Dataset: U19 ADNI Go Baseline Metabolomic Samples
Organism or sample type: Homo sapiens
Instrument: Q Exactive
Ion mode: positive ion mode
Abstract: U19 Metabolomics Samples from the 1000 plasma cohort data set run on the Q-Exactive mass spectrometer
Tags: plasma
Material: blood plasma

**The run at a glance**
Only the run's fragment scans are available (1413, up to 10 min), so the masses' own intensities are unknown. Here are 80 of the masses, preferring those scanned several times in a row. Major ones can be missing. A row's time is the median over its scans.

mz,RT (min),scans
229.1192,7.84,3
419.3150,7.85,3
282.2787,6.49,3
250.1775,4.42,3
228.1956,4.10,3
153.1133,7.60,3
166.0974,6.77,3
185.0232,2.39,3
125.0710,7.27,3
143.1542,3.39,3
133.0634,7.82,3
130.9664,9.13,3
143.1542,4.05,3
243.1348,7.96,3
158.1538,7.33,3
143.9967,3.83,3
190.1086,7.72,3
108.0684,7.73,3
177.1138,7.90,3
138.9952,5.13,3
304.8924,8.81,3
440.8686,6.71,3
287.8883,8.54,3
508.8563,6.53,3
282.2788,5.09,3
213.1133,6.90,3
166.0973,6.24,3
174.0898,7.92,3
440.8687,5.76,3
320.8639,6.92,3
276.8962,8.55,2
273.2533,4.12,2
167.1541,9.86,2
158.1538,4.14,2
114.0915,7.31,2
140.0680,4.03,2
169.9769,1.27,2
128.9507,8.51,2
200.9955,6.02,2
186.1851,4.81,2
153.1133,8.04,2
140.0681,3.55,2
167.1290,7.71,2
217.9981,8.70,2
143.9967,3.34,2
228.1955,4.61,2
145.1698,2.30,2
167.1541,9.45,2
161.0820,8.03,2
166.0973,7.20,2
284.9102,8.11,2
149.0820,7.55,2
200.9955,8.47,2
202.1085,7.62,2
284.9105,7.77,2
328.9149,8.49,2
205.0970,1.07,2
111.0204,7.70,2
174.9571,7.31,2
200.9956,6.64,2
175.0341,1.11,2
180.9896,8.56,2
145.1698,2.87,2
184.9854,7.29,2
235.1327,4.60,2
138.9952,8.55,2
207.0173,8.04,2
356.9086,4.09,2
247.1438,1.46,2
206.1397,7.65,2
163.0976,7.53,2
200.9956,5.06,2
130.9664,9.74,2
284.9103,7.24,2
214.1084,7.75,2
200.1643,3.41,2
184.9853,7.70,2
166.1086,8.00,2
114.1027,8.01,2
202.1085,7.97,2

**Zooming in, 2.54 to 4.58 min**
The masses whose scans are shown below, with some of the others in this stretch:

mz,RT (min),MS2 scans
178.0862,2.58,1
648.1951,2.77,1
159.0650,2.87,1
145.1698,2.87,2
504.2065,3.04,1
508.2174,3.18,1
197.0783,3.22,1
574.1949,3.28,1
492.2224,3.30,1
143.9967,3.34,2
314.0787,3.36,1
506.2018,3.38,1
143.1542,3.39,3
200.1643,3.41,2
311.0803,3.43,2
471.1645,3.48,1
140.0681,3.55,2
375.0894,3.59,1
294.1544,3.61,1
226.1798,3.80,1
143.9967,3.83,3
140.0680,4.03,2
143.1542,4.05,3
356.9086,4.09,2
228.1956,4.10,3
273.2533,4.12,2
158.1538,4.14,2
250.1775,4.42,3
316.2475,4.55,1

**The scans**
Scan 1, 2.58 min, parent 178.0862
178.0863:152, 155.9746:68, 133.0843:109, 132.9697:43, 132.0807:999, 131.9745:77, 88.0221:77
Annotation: Likely formula C10H11NO2 ([M+H]+, ion C10H12NO2+). (p = 0.93)

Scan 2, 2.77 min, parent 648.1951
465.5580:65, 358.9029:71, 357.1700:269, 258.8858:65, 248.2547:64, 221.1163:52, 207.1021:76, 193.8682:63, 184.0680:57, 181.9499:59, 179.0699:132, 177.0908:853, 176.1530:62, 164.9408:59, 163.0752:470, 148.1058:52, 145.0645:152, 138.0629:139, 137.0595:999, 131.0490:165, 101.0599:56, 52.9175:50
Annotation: Ion formula probably C27H38NO15S+. (p = 0.51)

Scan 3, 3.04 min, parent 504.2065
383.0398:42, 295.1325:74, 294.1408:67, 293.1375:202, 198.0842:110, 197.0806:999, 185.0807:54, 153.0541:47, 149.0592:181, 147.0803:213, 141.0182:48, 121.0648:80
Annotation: Likely formula C22H30O12 ([M+NH4]+, ion C22H34NO12+). (p = 0.94)

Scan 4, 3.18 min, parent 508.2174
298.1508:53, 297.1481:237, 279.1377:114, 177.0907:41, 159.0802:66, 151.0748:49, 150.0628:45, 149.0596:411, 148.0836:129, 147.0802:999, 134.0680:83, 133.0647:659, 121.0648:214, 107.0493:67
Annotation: Likely formula C25H30O10 ([M+NH4]+, ion C25H34NO10+). (p = 0.99). Class: Diarylheptanoids.
Chance of each structure for C25H30O10 [M+NH4]+: O=C(CCc1cccc(O)c1)CC(CCc1cccc(O)c1)OC1OC(C(=O)O)C(O)C(O)C1O (in silico) (15%) | not listed (85%)

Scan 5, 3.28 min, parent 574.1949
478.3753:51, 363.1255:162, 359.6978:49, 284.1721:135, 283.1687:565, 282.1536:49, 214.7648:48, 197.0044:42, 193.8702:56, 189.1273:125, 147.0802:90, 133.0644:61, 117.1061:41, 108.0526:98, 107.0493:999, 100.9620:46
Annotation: Small ions: 133.0644 C9H9O+, 107.0493 C7H7O+.

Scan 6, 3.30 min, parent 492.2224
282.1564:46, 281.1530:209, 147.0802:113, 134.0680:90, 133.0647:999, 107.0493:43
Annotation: Fragments: 281.1530 C19H21O2+, 147.0802 C10H11O+, 133.0647 C9H9O+, 107.0493 C7H7O+. Likely formula C25H30O9 ([M+NH4]+, ion C25H34NO9+). (p = 0.98) Class: Diarylheptanoids.

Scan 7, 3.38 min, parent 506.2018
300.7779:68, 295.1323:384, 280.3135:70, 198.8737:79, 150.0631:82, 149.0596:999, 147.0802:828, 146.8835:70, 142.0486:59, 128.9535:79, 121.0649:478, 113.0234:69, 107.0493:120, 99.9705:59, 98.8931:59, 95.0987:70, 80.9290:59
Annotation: Ion formula probably C25H32NO10+. (p = 0.66)

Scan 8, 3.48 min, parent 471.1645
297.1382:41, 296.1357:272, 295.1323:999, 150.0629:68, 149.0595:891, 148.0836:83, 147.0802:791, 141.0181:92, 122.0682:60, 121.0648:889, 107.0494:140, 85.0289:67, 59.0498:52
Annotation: Ion formula probably C25H27O9+. (p = 0.53)

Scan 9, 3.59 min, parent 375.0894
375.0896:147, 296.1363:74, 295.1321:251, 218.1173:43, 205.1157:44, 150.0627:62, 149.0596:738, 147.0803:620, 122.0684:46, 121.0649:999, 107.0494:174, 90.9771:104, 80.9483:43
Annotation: Candidate ion formulas, none certain: C19H19O6S+ 0.82. The first would be C19H18O6S as [M+H]+. Precursor loses SO3 to 295.1321. Small ions: 121.0649 C8H9O+, 107.0494 C7H7O+.

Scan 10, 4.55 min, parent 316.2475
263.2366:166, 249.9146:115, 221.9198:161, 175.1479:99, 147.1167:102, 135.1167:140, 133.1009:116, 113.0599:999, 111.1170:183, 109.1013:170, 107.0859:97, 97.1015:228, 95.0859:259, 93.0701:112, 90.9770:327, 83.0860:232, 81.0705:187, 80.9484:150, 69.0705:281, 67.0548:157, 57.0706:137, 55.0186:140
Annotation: Likely formula C17H30O4 ([M+NH4]+, ion C17H34NO4+). (p = 0.92)

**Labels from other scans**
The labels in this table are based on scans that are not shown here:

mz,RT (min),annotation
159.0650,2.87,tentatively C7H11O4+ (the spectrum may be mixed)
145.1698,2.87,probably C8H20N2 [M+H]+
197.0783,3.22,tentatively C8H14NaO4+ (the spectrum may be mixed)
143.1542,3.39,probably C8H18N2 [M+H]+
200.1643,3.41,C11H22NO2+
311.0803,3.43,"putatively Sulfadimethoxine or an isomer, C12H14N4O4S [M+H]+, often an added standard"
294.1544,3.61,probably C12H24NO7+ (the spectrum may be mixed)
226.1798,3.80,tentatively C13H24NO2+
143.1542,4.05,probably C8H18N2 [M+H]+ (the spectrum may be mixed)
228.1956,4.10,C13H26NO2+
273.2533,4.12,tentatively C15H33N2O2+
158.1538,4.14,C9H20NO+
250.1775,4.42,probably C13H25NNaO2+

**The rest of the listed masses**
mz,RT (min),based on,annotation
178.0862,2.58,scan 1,probably C10H11NO2 [M+H]+
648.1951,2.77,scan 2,tentatively C27H38NO15S+
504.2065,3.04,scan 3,probably C22H30O12 [M+NH4]+
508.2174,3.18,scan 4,probably C25H30O10 [M+NH4]+
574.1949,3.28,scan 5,unknown
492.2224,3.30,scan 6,probably C25H30O9 [M+NH4]+
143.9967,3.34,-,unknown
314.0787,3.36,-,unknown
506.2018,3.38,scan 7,tentatively C25H32NO10+
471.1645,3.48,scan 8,tentatively C25H27O9+
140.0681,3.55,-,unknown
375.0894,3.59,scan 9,unknown
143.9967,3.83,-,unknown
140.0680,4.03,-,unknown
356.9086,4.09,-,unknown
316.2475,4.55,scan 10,probably C17H30O4 [M+NH4]+